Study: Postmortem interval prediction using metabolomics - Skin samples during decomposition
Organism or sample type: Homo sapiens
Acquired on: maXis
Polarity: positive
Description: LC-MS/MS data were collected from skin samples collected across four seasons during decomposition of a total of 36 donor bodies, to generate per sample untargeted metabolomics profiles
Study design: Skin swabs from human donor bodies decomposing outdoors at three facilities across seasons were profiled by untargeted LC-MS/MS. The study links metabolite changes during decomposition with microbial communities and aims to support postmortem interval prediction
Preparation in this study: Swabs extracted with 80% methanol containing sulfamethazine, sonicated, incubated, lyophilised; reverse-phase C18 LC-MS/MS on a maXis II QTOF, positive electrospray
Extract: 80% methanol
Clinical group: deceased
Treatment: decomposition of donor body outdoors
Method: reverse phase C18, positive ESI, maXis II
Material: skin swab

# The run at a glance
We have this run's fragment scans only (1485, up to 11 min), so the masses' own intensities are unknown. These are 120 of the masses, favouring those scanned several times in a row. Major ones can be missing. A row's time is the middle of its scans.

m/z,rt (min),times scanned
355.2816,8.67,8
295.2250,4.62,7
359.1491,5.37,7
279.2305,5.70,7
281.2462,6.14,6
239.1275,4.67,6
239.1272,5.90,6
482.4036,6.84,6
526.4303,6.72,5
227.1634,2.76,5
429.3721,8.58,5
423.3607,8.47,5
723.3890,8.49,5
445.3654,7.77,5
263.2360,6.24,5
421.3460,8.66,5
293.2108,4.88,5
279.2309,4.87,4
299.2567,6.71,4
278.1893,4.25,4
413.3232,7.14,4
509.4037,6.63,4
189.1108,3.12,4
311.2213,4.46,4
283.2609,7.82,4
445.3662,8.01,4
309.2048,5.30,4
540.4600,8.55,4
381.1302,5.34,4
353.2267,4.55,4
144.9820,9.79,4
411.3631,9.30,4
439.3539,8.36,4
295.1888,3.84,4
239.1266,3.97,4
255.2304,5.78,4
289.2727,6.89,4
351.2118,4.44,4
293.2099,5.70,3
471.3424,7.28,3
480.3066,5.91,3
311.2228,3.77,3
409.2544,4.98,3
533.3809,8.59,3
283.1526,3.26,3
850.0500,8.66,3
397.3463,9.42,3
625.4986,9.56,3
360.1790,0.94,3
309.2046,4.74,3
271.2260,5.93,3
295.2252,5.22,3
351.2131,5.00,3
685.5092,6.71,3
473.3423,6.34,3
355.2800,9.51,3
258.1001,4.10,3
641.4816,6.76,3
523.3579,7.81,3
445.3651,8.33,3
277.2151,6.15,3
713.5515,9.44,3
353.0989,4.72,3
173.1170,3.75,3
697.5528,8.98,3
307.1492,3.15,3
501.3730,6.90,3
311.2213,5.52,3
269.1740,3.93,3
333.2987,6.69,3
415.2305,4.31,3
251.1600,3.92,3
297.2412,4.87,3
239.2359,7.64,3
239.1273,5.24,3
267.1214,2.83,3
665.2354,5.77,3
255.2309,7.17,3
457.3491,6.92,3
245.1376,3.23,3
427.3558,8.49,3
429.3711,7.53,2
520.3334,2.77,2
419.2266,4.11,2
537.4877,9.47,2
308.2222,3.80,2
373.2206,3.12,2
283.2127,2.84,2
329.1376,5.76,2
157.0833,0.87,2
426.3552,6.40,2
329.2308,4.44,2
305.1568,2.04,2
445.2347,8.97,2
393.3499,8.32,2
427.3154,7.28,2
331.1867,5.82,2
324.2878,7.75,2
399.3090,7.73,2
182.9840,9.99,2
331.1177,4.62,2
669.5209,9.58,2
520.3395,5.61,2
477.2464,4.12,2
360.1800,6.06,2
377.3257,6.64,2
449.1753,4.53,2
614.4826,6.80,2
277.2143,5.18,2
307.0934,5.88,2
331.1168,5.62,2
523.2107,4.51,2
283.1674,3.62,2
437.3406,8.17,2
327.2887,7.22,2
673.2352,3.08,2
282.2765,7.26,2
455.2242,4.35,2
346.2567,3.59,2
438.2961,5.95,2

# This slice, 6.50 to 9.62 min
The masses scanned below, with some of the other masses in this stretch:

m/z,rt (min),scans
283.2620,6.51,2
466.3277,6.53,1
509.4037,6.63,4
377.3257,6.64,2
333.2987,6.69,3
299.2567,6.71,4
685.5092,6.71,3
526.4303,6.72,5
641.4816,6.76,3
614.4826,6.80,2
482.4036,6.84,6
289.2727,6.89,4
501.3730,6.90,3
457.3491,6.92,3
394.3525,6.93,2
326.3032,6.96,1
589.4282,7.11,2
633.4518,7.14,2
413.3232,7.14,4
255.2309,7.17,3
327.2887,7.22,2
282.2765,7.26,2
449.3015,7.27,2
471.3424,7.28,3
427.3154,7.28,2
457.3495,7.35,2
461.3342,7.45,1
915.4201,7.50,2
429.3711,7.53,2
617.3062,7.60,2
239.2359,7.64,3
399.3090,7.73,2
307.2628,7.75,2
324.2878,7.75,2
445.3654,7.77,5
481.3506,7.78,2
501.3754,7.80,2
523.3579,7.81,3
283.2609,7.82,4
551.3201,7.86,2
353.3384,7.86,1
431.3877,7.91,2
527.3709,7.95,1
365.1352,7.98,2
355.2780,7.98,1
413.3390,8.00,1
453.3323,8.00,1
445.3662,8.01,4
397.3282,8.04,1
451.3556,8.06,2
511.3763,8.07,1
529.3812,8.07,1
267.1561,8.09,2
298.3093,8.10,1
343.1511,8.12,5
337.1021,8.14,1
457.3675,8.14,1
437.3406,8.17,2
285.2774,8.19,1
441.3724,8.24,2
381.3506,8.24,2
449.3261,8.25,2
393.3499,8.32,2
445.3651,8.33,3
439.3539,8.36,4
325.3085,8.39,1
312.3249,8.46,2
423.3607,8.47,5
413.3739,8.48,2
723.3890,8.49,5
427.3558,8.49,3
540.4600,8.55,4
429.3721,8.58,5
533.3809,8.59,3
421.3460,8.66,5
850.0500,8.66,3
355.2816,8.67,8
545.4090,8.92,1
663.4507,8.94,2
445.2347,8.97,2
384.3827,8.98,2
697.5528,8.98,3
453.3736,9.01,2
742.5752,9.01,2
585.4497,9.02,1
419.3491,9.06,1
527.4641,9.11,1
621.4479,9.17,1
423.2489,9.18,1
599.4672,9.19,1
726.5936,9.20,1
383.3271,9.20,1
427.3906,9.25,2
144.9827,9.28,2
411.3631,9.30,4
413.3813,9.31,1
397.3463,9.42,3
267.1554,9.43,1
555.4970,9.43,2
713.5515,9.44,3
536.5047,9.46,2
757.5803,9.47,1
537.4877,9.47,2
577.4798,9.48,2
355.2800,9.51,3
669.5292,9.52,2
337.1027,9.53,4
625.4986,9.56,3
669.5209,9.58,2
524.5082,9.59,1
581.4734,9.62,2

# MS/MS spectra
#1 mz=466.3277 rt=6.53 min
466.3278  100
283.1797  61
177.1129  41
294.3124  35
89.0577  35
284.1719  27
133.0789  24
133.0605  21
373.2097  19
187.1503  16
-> Tentative composition C23H49NO6P+. This scan alone may not settle the call.

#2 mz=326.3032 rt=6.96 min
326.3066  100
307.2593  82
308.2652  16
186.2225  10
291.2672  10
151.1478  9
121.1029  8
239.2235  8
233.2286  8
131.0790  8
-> Tentative composition C20H40NO2+.

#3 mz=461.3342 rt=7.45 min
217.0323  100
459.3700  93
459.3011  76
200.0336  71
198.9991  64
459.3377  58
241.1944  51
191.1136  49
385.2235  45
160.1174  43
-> Formula: undetermined. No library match.

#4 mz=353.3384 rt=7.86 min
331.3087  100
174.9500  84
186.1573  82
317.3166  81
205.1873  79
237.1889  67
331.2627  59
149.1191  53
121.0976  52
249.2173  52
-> Neutral losses: 2 H2O to 317.3166. Formula: undetermined. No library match.

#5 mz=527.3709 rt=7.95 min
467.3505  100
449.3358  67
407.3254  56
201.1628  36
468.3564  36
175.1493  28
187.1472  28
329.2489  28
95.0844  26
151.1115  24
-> Tentative composition C33H51O5+.
Structure candidates for C33H50O5 [M+H]+, most likely first:
  COC(=O)C12CCC3(C)C(=CCC4C5(C)CCC(=O)C(C)(C)C5CCC43C)C1CC(C)(C)C(OC(C)=O)C2, p=29%
  other, p=71%
Assigned peaks:
  m/z 467.3505 C31H47O3+ (C2H4O2 lost)
  m/z 329.2489 C22H33O2+
  m/z 201.1628 C15H21+
  m/z 187.1472 C14H19+
  m/z 175.1493 C13H19+
  m/z 151.1115 C10H15O+
  m/z 95.0844 C7H11+

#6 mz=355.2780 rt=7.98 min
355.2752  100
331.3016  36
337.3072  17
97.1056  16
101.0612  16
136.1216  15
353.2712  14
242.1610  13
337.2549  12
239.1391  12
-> Low-mass fragments fit 101.0612 C5H9O2+. Formula: undetermined. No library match.

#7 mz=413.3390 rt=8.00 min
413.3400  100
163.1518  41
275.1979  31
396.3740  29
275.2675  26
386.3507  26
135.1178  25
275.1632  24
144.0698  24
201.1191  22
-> Tentative composition C28H45O2+. This scan alone may not settle the call. Much of the strong signal is not assigned to this ion.

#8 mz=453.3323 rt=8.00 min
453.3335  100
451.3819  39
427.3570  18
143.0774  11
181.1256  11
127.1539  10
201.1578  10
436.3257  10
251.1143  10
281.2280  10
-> Tentative composition C30H45O3+. This scan alone may not settle the call.

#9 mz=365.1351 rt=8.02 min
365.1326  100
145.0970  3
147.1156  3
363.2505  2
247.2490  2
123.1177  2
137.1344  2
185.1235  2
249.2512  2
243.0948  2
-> Tentative composition C20H22NaO5+. This ion alone may not settle the call.

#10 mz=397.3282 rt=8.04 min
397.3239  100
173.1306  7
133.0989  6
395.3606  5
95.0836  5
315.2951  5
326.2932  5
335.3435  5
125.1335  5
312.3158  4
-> Low-mass fragments fit 125.1335 C9H17+. Formula: undetermined. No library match.

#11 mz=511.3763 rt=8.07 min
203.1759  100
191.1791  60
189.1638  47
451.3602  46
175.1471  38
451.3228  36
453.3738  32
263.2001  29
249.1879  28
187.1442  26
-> Tentative composition C33H51O4+.
Structure candidates, most likely first:
  COC(=O)C12CCC(C)C(C)C1C1=CCC3C4(C)CCC(OC(C)=O)C(C)(C)C4CCC3(C)C1(C)C(O)C2 as [M+H-H2O]+, p=15%
  C=CC(=O)OC1CCC2(C)C(CCC3(C)C2CC=C2C4CC(C)(C)CCC4(C(=O)O)CCC23C)C1(C)C as [M+H]+, p=7%
  COC(=O)COC(=O)C12CCC(C)C(C)C1C1=CCC3C4(C)CCC(O)C(C)(C)C4CCC3(C)C1(C)CC2 as [M+H-H2O]+, p=4%
  other, p=74%
Assigned peaks:
  m/z 453.3738 C31H49O2+ (C2H2O2 lost)
  m/z 451.3602 C31H47O2+ (C2H4O2 lost)
  m/z 451.3228 C30H43O3+ (C3H8O lost)
  m/z 263.2001 C17H27O2+
  m/z 191.1791 C14H23+
  m/z 189.1638 C14H21+
  m/z 175.1471 C13H19+

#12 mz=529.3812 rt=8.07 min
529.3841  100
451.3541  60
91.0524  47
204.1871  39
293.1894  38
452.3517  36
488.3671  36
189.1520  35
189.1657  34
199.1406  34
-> Tentative composition C33H53O5+. This scan alone may not settle the call.

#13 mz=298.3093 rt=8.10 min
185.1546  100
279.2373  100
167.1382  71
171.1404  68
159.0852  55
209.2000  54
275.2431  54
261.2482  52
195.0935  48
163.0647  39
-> Tentative composition C19H40NO+. This scan alone may not settle the call. Much of the strong signal is not assigned to this ion.

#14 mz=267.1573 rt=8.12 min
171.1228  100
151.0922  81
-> Composition C15H23O4+; not identified further. This scan alone may not settle the call.

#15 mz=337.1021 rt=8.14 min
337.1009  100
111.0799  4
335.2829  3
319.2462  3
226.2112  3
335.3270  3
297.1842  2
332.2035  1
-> Tentative composition C18H18NaO5+. This ion alone may not settle the call.

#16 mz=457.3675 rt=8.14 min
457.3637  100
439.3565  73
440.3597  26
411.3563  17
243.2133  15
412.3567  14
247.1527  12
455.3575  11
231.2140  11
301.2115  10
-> Composition C30H49O3+; not identified further.

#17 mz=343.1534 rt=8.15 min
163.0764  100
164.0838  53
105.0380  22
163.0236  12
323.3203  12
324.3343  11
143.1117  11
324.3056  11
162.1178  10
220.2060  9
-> [M+H]+ of C20H22O5, probably Di(propylene glycol) dibenzoate, CC(COCC(C)OC(=O)c1ccccc1)OC(=O)c1ccccc1. This scan alone may not settle the call.
Structure candidates for C20H22O5 [M+H]+, most likely first:
  Di(propylene glycol) dibenzoate, CC(COCC(C)OC(=O)c1ccccc1)OC(=O)c1ccccc1, p=77%
  2-(2-benzoyloxypropoxy)propyl benzoate, CC(COC(=O)c1ccccc1)OCC(C)OC(=O)c1ccccc1, p=3%
  other, p=20%
Assigned peaks:
  m/z 163.0764 C10H11O2+ (piece *CC(C)OC(=O)c1ccccc1)

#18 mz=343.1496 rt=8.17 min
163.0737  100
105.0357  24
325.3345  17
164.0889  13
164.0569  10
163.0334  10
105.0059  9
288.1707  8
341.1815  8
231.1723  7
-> [M+H]+ of C20H22O5; best candidate, uncertain: Di(propylene glycol) dibenzoate, CC(COCC(C)OC(=O)c1ccccc1)OC(=O)c1ccccc1. This scan alone may not settle the call.
Structure candidates for C20H22O5 [M+H]+, most likely first:
  Di(propylene glycol) dibenzoate, CC(COCC(C)OC(=O)c1ccccc1)OC(=O)c1ccccc1, p=70%
  3-(3-benzoyloxypropoxy)propyl benzoate, O=C(OCCCOCCCOC(=O)c1ccccc1)c1ccccc1, p=7%
  2-(2-benzoyloxypropoxy)propyl benzoate, CC(COC(=O)c1ccccc1)OCC(C)OC(=O)c1ccccc1, p=6%
  other, p=17%
Assigned peaks:
  m/z 163.0737 C10H11O2+

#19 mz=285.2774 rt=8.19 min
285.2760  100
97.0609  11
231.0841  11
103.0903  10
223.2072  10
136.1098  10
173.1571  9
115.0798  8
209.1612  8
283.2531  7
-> Tentative composition C18H37O2+. This scan alone may not settle the call.

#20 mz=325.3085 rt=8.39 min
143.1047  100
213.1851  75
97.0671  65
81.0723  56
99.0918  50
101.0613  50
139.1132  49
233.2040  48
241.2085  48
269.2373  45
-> Tentative composition C21H41O2+. Much of the strong signal is not assigned to this ion.

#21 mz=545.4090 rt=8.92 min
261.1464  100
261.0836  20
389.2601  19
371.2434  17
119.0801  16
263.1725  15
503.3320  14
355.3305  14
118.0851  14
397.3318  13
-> Low-mass fragments fit 119.0801 C4H11N2O2+, 118.0851 C5H12NO2+. Formula: undetermined. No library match.

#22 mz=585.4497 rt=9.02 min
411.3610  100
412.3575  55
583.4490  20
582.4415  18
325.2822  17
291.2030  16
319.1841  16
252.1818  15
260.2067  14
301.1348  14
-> Tentative composition C35H62NaO5+. This ion alone may not settle the call.

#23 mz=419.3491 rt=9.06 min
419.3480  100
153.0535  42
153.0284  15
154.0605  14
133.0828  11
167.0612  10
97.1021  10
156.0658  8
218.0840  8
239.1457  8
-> Tentative composition C27H47O3+. This scan alone may not settle the call.

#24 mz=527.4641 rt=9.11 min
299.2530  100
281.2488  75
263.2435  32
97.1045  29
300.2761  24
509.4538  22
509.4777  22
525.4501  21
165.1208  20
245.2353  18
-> Tentative composition C32H63O5+. Much of the strong signal is not assigned to this ion.

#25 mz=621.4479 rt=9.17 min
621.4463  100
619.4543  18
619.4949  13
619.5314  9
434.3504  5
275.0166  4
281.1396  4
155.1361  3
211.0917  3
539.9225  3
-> Tentative composition C38H62NaO5+. This ion alone may not settle the call.

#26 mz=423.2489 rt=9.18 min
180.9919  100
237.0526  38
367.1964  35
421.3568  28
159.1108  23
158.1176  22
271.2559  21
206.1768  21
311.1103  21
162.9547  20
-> Tentative composition C20H40O7P+. This scan alone may not settle the call. Much of the strong signal is not assigned to this ion.

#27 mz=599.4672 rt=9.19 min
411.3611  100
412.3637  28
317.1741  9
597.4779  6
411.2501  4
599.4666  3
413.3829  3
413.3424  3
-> Ion C38H63O5+, likely [M+H]+ of C38H62O5; structure open. This scan alone may not settle the call.
Structure candidates for C38H62O5 [M+H]+, most likely first:
  CCC(CCC(C)C1CCC2C3C(=O)C=C4CC(OC(=O)CCCCCCCC(=O)O)CCC4(C)C3CCC12C)C(C)C (in silico), p=13%
  other, p=87%
Assigned peaks:
  m/z 599.4666 C38H63O5+ precursor
  m/z 411.3611 C29H47O+
  m/z 317.1741 C19H25O4+

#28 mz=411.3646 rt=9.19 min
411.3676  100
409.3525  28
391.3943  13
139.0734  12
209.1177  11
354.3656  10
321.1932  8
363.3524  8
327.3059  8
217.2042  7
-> Formula: undetermined. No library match.

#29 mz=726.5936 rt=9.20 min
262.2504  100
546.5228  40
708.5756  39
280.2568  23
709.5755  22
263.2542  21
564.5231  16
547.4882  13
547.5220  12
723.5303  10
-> A weak lead: HexCer 36:2;O2, C42H79NO8, [M+H]+. This scan alone may not settle the call.
Assigned peaks:
  m/z 708.5756 C42H78NO7+ (H2O lost)
  m/z 547.5220 C40H67+
  m/z 546.5228 C36H68NO2+
  m/z 262.2504 C18H32N+

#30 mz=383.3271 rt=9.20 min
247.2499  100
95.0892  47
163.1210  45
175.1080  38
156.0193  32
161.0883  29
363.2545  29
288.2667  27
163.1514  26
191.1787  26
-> Formula: undetermined. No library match.

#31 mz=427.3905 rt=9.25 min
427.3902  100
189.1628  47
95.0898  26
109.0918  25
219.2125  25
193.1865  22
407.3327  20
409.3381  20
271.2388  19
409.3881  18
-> Tentative composition C30H51O+. Much of the strong signal is not assigned to this ion.

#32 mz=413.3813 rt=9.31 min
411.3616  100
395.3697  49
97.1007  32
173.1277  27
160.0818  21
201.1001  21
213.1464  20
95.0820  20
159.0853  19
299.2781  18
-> Neutral losses: H2O to 395.3697. Low-mass fragments fit 97.1007 C7H13+. Formula candidates: C29H49O+ 0.26; C26H53OS+ 0.10. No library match.

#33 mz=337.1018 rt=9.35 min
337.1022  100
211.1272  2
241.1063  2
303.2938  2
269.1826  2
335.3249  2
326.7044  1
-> Tentative composition C18H18NaO5+. This ion alone may not settle the call.

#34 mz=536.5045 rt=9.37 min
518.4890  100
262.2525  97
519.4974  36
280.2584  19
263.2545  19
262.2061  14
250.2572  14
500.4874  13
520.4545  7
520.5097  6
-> A weak lead: Cer 34:2;O2, C34H65NO3, [M+H]+.
Assigned peaks:
  m/z 518.4890 C34H64NO2+ (H2O lost)
  m/z 500.4874 C34H62NO+ (2 H2O lost)
  m/z 262.2525 C18H32N+

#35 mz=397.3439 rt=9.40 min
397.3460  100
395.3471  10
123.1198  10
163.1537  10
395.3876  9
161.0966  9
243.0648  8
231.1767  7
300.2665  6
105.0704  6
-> Tentative composition C28H45O+. This scan alone may not settle the call.

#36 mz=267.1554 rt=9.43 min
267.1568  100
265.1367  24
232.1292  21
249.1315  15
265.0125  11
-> Tentative composition C15H23O4+. This scan alone may not settle the call.

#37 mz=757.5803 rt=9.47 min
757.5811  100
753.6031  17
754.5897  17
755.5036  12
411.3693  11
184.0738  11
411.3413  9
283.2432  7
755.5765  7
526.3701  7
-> Formula: undetermined. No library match.

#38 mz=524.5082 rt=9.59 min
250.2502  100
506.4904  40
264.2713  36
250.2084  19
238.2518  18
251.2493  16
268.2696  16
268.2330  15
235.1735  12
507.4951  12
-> Tentative composition C33H66NO3+. This scan alone may not settle the call. Much of the strong signal is not assigned to this ion.

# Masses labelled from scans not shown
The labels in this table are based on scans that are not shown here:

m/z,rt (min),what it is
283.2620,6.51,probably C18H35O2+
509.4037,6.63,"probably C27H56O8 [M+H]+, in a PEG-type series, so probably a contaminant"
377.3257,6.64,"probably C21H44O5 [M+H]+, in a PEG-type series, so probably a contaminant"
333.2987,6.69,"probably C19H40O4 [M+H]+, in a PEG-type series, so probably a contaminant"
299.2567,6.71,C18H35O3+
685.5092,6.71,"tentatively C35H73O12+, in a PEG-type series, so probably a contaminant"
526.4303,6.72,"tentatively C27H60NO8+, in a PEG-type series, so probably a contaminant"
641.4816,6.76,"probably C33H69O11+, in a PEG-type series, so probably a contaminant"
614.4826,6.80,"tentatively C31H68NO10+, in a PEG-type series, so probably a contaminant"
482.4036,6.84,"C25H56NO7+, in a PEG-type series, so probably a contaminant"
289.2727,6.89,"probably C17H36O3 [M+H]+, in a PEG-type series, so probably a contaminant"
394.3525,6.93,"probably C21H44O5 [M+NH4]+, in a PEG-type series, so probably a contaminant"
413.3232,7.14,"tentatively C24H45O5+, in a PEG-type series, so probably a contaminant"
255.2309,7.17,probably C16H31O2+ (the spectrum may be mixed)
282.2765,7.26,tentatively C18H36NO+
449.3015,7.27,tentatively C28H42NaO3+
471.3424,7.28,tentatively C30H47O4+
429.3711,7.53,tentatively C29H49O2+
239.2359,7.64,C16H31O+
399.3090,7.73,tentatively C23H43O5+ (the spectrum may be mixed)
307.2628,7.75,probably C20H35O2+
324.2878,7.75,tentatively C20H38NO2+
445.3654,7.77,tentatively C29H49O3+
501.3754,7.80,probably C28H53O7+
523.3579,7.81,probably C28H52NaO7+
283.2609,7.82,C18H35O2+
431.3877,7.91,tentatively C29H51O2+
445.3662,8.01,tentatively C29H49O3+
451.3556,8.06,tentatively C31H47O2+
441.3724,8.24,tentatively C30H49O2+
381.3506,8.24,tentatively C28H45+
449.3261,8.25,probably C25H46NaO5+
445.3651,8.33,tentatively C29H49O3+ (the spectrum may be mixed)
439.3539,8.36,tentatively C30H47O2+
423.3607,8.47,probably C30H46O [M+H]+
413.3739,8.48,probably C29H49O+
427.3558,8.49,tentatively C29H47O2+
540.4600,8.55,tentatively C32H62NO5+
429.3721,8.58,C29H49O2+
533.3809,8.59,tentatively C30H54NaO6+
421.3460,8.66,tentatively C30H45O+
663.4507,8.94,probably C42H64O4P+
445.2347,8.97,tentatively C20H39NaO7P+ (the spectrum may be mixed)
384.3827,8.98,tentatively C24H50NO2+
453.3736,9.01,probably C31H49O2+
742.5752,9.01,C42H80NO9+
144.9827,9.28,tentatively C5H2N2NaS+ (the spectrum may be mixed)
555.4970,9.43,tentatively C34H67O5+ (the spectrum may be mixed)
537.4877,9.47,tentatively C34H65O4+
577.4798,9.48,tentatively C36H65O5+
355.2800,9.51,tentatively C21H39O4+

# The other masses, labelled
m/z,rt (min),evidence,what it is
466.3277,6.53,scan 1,tentatively C23H49NO6P+
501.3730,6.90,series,"probably an ethoxylated polymer, one of a series with steps of C2H4O"
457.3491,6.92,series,"probably an ethoxylated polymer, one of a series with steps of C2H4O"
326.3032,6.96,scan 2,tentatively C20H40NO2+
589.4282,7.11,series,"probably an ethoxylated polymer, one of a series with steps of C2H4O"
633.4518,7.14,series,"probably an ethoxylated polymer, one of a series with steps of C2H4O"
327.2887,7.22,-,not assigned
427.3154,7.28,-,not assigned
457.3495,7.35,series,"probably an ethoxylated polymer, one of a series with steps of C2H4O"
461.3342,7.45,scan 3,not assigned
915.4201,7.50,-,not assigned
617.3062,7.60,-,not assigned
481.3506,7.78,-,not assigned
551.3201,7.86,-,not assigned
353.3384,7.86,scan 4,not assigned
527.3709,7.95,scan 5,tentatively C33H51O5+
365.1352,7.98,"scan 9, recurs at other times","tentatively C20H22NaO5+ (perhaps background, or a peak's tail)"
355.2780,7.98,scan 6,not assigned
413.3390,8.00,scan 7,tentatively C28H45O2+ (the spectrum may be mixed)
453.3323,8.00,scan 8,tentatively C30H45O3+
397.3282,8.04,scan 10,not assigned
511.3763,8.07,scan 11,tentatively C33H51O4+
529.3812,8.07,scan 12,tentatively C33H53O5+
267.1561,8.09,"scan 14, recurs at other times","probably C15H23O4+ (perhaps background, or a peak's tail)"
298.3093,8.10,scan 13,tentatively C19H40NO+ (the spectrum may be mixed)
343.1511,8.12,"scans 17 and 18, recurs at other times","likely Di(propylene glycol) dibenzoate, C20H22O5 [M+H]+, usually a lab contaminant (perhaps background, or a peak's tail)"
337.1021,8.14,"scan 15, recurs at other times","tentatively C18H18NaO5+ (perhaps background, or a peak's tail)"
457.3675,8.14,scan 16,probably C30H49O3+
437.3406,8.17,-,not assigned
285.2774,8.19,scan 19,tentatively C18H37O2+
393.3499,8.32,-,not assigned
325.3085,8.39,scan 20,tentatively C21H41O2+ (the spectrum may be mixed)
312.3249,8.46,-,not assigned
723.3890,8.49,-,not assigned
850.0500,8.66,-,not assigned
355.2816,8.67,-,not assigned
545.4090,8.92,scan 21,not assigned
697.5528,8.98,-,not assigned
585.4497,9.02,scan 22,tentatively C35H62NaO5+
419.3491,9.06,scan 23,tentatively C27H47O3+
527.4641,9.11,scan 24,tentatively C32H63O5+ (the spectrum may be mixed)
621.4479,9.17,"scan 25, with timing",probably [M+Na]+ of the molecule that gives 599.4672 (C38H62O5)
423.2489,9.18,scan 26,tentatively C20H40O7P+ (the spectrum may be mixed)
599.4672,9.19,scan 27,probably C38H62O5 [M+H]+
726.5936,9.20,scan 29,"tentatively HexCer 36:2;O2, C42H79NO8 [M+H]+"
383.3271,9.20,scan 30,not assigned
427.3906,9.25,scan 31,tentatively C30H51O+ (the spectrum may be mixed)
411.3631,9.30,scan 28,not assigned
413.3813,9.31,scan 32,not assigned
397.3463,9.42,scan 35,tentatively C28H45O+
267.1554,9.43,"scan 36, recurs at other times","tentatively C15H23O4+ (perhaps background, or a peak's tail)"
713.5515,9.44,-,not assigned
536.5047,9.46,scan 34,"tentatively Cer 34:2;O2, C34H65NO3 [M+H]+"
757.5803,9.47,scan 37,not assigned
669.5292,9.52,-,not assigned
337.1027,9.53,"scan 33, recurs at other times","tentatively C18H18NaO5+ (perhaps background, or a peak's tail)"
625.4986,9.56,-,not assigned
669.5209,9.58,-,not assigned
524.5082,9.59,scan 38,tentatively C33H66NO3+ (the spectrum may be mixed)
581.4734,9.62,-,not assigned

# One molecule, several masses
- At 9.19 min, 2 masses probably come from one molecule, C38H62O5: 599.4672 [M+H]+ and 621.4479 [M+Na]+.